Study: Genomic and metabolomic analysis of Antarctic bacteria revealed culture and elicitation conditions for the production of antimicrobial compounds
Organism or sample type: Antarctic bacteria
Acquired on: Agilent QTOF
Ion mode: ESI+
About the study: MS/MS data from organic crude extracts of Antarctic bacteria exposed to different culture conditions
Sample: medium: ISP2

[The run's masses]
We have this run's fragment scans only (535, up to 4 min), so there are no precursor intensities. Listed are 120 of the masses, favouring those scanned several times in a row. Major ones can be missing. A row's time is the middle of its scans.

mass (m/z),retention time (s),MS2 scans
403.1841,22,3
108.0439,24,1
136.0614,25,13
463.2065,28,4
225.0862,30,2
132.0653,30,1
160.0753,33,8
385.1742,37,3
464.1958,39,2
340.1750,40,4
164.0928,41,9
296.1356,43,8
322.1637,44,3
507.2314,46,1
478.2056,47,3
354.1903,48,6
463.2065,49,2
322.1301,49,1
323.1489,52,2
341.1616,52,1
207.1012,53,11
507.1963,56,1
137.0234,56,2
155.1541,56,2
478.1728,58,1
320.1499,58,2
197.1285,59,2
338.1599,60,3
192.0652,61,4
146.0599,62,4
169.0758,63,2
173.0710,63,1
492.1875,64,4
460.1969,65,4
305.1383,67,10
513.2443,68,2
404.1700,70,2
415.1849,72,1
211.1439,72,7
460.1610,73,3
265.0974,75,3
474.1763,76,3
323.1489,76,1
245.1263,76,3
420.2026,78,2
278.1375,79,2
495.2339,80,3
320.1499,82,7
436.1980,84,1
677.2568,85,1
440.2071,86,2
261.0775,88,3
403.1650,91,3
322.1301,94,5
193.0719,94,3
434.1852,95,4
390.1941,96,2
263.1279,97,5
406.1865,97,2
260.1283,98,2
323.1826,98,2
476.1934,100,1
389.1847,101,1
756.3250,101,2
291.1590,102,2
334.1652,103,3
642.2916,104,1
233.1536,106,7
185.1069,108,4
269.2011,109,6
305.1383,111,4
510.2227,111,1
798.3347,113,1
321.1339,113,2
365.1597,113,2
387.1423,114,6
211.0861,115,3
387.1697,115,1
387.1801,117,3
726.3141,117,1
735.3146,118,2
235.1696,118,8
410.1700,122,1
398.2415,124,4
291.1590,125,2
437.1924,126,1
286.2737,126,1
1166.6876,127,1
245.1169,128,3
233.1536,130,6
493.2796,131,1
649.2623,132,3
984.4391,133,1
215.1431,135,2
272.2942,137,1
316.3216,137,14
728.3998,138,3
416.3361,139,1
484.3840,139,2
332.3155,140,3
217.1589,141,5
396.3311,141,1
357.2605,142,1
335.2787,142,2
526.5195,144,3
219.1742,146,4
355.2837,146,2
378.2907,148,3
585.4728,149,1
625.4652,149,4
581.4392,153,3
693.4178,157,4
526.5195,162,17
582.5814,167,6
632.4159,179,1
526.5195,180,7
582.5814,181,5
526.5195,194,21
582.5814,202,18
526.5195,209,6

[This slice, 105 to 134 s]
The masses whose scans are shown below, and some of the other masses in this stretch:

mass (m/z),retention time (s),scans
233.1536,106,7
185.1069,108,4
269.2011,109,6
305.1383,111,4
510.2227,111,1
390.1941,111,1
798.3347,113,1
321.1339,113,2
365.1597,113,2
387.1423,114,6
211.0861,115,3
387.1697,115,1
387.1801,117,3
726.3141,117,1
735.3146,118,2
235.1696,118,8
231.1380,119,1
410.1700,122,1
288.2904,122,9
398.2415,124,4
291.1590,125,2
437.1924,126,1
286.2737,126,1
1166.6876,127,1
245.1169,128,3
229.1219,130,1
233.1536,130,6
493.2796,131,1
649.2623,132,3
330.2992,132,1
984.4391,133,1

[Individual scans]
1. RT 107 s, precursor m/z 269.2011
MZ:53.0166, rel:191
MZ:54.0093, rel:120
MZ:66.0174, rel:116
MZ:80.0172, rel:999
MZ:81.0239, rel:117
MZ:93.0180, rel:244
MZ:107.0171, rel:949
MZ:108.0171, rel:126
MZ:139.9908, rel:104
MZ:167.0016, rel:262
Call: Ion formula C18H25N2+; adduct and structure open. This scan alone may not settle the call. Much of the strong signal is not assigned to this ion.

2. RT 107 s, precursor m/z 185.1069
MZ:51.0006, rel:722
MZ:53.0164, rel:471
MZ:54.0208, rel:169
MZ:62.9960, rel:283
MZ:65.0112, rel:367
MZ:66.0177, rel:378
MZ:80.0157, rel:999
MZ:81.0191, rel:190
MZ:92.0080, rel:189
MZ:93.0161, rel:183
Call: Ion formula C12H13N2+; adduct and structure open. This scan alone may not settle the call. Much of the strong signal is not assigned to this ion.

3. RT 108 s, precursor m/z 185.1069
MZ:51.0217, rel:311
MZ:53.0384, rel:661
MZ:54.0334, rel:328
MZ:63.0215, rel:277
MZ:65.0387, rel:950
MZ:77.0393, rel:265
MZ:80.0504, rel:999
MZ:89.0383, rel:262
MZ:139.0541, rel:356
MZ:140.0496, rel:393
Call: Assigned ions: 140.0496 C10H6N+, 139.0541 C11H7+, 80.0504 C5H6N+, 65.0387 C5H5+, 54.0334 C3H4N+, 53.0384 C4H5+. C12H13N2+; most likely C12H12N2 as [M+H]+. No structure assigned.
Chance of each structure for C12H12N2 [M+H]+: 22% N-Phenyl-1,4-benzenediamine, Nc1ccc(Nc2ccccc2)cc1; 4% 2-N-phenylbenzene-1,2-diamine, Nc1ccccc1Nc1ccccc1; 74% other

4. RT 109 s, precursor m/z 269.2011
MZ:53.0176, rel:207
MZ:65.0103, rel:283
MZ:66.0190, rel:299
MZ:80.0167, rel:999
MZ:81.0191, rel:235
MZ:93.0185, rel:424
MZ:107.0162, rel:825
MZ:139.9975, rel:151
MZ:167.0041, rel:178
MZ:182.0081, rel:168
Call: Ion formula C18H25N2+; adduct and structure open. This scan alone may not settle the call. Much of the strong signal is not assigned to this ion.

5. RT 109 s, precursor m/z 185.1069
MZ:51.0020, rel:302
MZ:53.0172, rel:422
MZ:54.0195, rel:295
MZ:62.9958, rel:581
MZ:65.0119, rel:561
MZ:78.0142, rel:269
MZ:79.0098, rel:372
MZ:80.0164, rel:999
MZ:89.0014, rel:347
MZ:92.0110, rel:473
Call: Ion formula C12H13N2+; adduct and structure open. This scan alone may not settle the call. Much of the strong signal is not assigned to this ion.

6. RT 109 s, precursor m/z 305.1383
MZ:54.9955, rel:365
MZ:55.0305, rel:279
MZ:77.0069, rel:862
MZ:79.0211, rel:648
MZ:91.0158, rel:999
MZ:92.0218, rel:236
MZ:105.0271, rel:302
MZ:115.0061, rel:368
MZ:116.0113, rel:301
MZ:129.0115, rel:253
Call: Best ion formula, uncertain: C17H21O5+. This scan alone may not settle the call. Much of the strong signal is not assigned to this ion.

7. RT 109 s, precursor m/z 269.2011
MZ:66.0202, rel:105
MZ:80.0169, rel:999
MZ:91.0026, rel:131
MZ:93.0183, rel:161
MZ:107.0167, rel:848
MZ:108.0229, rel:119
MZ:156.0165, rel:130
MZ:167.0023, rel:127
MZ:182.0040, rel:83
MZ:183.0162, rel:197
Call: Best ion formula, uncertain: C18H25N2+. This scan alone may not settle the call. Much of the strong signal is not assigned to this ion.

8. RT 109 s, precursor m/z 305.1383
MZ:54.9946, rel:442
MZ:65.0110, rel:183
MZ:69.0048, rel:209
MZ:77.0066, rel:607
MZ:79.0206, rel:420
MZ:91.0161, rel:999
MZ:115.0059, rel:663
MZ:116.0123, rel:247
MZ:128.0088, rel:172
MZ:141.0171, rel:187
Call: Best ion formula, uncertain: C17H21O5+. This scan alone may not settle the call. Much of the strong signal is not assigned to this ion.

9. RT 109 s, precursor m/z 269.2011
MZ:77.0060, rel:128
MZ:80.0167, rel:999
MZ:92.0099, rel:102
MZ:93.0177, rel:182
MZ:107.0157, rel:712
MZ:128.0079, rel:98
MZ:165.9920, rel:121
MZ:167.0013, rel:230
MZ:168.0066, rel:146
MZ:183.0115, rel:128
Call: Best ion formula, uncertain: C18H25N2+. This scan alone may not settle the call. Much of the strong signal is not assigned to this ion.

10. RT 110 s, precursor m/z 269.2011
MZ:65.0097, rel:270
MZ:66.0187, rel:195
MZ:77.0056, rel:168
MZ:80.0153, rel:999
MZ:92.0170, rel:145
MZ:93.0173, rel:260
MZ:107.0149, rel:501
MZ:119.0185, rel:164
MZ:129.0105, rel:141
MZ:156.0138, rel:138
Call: Ion formula C18H25N2+; adduct and structure open. This scan alone may not settle the call. Much of the strong signal is not assigned to this ion.

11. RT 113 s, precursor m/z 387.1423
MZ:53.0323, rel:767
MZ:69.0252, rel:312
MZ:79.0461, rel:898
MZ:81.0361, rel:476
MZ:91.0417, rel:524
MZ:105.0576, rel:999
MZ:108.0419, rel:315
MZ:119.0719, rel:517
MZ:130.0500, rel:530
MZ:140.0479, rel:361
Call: Best ion formula, uncertain: C19H24NaO7+. This ion alone may not settle the call. Much of the strong signal is not assigned to this ion.

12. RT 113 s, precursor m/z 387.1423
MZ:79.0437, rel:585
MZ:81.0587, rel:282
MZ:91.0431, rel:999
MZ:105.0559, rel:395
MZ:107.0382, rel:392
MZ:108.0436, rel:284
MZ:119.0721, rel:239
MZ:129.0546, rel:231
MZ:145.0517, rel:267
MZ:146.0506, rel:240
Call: Best ion formula, uncertain: C19H24NaO7+. This ion alone may not settle the call. Much of the strong signal is not assigned to this ion.

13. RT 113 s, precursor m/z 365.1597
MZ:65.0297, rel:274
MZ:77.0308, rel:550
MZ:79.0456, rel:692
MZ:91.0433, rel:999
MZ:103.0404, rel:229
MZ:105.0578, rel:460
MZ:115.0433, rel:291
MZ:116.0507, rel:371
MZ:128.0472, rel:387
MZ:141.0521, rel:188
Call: Best ion formula, uncertain: C19H25O7+. This scan alone may not settle the call. Much of the strong signal is not assigned to this ion.

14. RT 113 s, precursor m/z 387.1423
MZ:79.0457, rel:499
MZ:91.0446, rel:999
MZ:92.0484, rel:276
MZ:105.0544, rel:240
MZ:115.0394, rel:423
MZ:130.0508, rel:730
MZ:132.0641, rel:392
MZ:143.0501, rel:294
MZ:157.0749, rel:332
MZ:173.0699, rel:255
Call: Best ion formula, uncertain: C19H24NaO7+. This ion alone may not settle the call. Much of the strong signal is not assigned to this ion.

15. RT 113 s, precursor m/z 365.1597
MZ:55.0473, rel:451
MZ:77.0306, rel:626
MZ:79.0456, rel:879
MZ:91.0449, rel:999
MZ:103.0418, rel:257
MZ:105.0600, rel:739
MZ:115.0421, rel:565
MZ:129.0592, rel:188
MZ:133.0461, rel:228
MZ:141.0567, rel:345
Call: Best ion formula, uncertain: C19H25O7+. This scan alone may not settle the call. Much of the strong signal is not assigned to this ion.

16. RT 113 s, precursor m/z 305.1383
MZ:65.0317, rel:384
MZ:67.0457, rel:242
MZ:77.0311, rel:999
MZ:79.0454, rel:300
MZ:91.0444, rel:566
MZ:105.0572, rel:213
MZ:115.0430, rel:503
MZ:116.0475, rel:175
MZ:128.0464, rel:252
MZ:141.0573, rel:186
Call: Best ion formula, uncertain: C17H21O5+. This scan alone may not settle the call. Much of the strong signal is not assigned to this ion.

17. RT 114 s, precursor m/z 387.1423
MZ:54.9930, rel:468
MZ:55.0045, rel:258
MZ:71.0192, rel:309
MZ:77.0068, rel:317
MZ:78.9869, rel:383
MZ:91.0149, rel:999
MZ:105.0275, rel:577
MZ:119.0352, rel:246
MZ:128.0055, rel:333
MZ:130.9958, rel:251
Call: Best ion formula, uncertain: C19H24NaO7+. This ion alone may not settle the call. Much of the strong signal is not assigned to this ion.

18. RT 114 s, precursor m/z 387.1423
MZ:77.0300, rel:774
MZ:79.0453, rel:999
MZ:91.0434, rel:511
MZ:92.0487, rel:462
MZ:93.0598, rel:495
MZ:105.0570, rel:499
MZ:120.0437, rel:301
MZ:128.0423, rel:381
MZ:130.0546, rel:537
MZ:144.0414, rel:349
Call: Best ion formula, uncertain: C19H24NaO7+. This ion alone may not settle the call. Much of the strong signal is not assigned to this ion.

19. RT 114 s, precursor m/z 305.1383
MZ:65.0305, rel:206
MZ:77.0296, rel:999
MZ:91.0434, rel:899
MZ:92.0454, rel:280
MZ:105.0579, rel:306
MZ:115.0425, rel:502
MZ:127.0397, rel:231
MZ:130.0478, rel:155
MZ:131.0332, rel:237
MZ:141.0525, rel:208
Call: Best ion formula, uncertain: C17H21O5+. This scan alone may not settle the call. Much of the strong signal is not assigned to this ion.

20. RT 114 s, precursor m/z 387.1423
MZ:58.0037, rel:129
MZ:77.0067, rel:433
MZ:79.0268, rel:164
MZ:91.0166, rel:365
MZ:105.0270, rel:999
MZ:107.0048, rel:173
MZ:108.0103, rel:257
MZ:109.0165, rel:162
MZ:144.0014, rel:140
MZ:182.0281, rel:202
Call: Best ion formula, uncertain: C19H24NaO7+. This ion alone may not settle the call. Much of the strong signal is not assigned to this ion.

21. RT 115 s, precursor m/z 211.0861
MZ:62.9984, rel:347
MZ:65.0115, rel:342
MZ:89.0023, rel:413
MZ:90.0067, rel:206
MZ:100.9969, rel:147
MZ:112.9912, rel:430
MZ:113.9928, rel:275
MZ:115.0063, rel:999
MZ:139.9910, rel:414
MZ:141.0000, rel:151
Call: Best ion formula, uncertain: C13H11N2O+. This scan alone may not settle the call. Much of the strong signal is not assigned to this ion.

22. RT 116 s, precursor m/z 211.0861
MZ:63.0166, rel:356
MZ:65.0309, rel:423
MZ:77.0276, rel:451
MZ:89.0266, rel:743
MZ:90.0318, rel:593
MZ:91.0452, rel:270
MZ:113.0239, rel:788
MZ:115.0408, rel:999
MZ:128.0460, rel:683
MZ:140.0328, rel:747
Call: Best ion formula, uncertain: C13H11N2O+. This scan alone may not settle the call. Much of the strong signal is not assigned to this ion.

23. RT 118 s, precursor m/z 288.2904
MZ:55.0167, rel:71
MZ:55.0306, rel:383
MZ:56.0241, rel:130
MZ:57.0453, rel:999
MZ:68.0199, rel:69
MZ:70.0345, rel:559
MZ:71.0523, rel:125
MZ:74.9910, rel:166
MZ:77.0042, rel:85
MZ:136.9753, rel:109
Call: Best ion formula, uncertain: C17H38NO2+. This scan alone may not settle the call. Much of the strong signal is not assigned to this ion.

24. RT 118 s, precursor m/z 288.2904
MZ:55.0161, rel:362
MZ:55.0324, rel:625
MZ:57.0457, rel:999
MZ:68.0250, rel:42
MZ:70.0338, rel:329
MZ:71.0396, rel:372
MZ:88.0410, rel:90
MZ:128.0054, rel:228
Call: Best ion formula, uncertain: C17H38NO2+. This scan alone may not settle the call. Much of the strong signal is not assigned to this ion.

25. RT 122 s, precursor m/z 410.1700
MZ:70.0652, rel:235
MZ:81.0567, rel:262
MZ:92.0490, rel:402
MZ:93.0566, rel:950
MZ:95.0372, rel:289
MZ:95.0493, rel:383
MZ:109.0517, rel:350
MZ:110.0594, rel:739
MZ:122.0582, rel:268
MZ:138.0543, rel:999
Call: Small ions: 70.0652 C4H8N+. Possible markers: 70.0652 (proline immonium). Ranked ion formulas (unconfirmed): C22H24N3O5+ 0.38. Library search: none.

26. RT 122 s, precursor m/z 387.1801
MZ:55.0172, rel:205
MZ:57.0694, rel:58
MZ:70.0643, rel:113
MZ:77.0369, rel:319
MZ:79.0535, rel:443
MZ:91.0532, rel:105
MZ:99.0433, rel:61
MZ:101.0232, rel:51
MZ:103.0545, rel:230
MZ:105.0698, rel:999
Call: Small ions: 105.0698 C8H9+, 103.0545 C8H7+, 70.0643 C4H8N+, 57.0694 C4H9+, 55.0172 C3H3O+. No confident formula. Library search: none.

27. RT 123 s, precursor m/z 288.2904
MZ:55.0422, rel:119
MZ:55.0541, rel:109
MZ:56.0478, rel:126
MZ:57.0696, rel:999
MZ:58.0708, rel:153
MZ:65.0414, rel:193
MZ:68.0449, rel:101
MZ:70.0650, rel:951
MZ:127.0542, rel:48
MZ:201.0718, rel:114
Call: Best ion formula, uncertain: C17H38NO2+. Likely class: Fatty Acyls. This scan alone may not settle the call.

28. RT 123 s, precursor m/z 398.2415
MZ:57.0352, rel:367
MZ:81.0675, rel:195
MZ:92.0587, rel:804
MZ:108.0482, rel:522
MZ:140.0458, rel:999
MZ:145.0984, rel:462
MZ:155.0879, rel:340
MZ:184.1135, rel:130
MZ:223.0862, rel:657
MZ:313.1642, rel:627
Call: C21H33N3NaO3+; most likely C21H33N3O3 as [M+Na]+. No structure assigned. This ion alone may not settle the call.

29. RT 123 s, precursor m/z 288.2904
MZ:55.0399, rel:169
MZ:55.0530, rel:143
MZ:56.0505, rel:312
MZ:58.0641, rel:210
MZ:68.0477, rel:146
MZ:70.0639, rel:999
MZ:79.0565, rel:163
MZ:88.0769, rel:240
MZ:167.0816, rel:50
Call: Best ion formula, uncertain: C17H38NO2+.

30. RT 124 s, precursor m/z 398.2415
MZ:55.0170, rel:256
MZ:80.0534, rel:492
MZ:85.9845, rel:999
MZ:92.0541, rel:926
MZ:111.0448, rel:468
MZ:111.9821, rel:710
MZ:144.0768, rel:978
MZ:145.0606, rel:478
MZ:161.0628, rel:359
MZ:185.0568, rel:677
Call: C21H33N3NaO3+; most likely C21H33N3O3 as [M+Na]+. No structure assigned. This ion alone may not settle the call.

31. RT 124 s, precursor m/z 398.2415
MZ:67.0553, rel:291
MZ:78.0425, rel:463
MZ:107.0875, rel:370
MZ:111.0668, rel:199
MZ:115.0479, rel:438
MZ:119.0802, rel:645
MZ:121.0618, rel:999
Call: Best ion formula, uncertain: C21H33N3NaO3+. This ion alone may not settle the call.

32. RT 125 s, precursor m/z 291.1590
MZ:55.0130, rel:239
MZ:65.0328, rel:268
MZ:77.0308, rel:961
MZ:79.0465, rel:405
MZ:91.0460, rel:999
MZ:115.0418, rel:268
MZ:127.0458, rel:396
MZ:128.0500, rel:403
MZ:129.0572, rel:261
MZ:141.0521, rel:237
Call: Best ion formula, uncertain: C17H23O4+. This scan alone may not settle the call. Much of the strong signal is not assigned to this ion.

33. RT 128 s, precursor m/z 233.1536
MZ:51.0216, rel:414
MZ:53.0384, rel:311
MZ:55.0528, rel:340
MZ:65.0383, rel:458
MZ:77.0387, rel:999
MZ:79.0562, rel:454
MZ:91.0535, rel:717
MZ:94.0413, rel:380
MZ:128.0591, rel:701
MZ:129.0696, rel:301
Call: Assigned product ions: 91.0535 C7H7+, 77.0387 C6H5+. Best ion formula, uncertain: C15H21O2+.

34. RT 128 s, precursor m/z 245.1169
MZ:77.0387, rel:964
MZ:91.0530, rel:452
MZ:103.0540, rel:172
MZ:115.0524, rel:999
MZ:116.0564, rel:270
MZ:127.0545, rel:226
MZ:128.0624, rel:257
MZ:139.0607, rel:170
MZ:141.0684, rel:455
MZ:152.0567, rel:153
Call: Fragments: 141.0684 C11H9+, 115.0524 C9H7+, 91.0530 C7H7+, 77.0387 C6H5+. Ion formula C15H17O3+; adduct and structure open.

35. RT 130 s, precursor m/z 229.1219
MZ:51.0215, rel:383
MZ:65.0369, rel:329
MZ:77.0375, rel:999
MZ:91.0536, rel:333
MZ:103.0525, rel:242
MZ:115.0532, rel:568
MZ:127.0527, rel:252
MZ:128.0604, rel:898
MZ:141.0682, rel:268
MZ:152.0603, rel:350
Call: Assigned ions: 141.0682 C11H9+, 115.0532 C9H7+, 91.0536 C7H7+, 77.0375 C6H5+, 65.0369 C5H5+, 51.0215 C4H3+. Best ion formula, uncertain: C15H17O2+.

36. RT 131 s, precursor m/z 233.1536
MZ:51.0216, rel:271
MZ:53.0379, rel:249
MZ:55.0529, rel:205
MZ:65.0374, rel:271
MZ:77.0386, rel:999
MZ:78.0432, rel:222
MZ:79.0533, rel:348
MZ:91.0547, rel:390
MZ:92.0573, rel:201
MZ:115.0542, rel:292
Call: Fragment formulas: 91.0547 C7H7+, 77.0386 C6H5+. C15H21O2+; most likely C15H20O2 as [M+H]+. No structure assigned.

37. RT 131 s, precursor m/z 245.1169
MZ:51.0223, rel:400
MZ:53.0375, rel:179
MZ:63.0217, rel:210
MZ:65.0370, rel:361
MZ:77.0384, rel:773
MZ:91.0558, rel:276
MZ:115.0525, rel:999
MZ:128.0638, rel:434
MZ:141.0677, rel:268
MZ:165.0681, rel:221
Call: Assigned ions: 165.0681 C13H9+, 115.0525 C9H7+, 77.0384 C6H5+, 65.0370 C5H5+, 63.0217 C5H3+, 51.0223 C4H3+. Best ion formula, uncertain: C15H17O3+.

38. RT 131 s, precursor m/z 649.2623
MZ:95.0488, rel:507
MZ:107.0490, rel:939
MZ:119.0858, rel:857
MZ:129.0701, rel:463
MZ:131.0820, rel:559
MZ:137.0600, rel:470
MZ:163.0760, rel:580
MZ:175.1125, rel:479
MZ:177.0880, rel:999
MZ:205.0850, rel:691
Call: Small ions: 129.0701 C10H9+, 119.0858 C9H11+. No confident formula. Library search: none.

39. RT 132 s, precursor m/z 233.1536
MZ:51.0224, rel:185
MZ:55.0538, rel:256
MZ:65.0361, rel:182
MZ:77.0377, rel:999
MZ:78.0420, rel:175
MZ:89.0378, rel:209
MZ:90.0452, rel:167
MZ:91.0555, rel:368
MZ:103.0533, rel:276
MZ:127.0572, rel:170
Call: Assigned product ions: 91.0555 C7H7+, 77.0377 C6H5+. C15H21O2+; most likely C15H20O2 as [M+H]+. No structure assigned.

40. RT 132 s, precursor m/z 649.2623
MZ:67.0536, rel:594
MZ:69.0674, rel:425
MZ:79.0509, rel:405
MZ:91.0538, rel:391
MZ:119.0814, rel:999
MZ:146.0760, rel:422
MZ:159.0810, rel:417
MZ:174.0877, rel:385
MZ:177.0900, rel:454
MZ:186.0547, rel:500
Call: No confident formula. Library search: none.

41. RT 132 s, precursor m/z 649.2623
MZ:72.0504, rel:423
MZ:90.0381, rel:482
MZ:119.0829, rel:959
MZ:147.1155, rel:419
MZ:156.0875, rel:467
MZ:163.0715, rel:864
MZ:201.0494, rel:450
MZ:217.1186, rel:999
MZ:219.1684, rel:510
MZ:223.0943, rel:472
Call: No confident formula. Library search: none.

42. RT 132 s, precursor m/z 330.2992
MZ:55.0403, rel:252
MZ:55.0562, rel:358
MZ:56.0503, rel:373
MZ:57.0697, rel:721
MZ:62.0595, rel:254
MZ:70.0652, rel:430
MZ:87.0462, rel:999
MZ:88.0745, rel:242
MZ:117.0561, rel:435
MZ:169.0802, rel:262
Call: Fragments: 70.0652 C4H8N+, 57.0697 C4H9+, 56.0503 C3H6N+. Best ion formula, uncertain: C19H40NO3+.

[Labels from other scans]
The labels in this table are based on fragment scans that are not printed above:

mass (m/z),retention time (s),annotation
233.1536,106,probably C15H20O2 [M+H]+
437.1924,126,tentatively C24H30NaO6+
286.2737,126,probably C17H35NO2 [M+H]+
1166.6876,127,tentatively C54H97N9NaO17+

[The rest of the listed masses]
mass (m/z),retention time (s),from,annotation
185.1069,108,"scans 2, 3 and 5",probably C12H12N2 [M+H]+
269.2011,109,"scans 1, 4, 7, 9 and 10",probably C18H25N2+ (the spectrum may be mixed)
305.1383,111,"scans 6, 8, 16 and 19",tentatively C17H21O5+ (the spectrum may be mixed)
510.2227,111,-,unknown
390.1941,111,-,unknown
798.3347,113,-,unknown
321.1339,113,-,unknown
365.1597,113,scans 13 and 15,tentatively C19H25O7+ (the spectrum may be mixed)
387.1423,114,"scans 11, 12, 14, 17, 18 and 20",tentatively C19H24NaO7+ (the spectrum may be mixed)
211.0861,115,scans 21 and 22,tentatively C13H11N2O+ (the spectrum may be mixed)
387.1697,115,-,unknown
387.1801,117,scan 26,unknown
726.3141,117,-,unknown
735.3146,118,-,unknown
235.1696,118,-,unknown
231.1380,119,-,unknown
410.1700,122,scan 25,unknown
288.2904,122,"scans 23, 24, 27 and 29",tentatively C17H38NO2+ (the spectrum may be mixed)
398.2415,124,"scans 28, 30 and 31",probably C21H33N3O3 [M+Na]+
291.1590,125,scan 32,tentatively C17H23O4+ (the spectrum may be mixed)
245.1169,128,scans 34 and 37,C15H17O3+
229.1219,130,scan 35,tentatively C15H17O2+
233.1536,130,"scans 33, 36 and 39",probably C15H20O2 [M+H]+
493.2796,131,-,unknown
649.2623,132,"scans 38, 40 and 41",unknown
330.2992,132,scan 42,tentatively C19H40NO3+
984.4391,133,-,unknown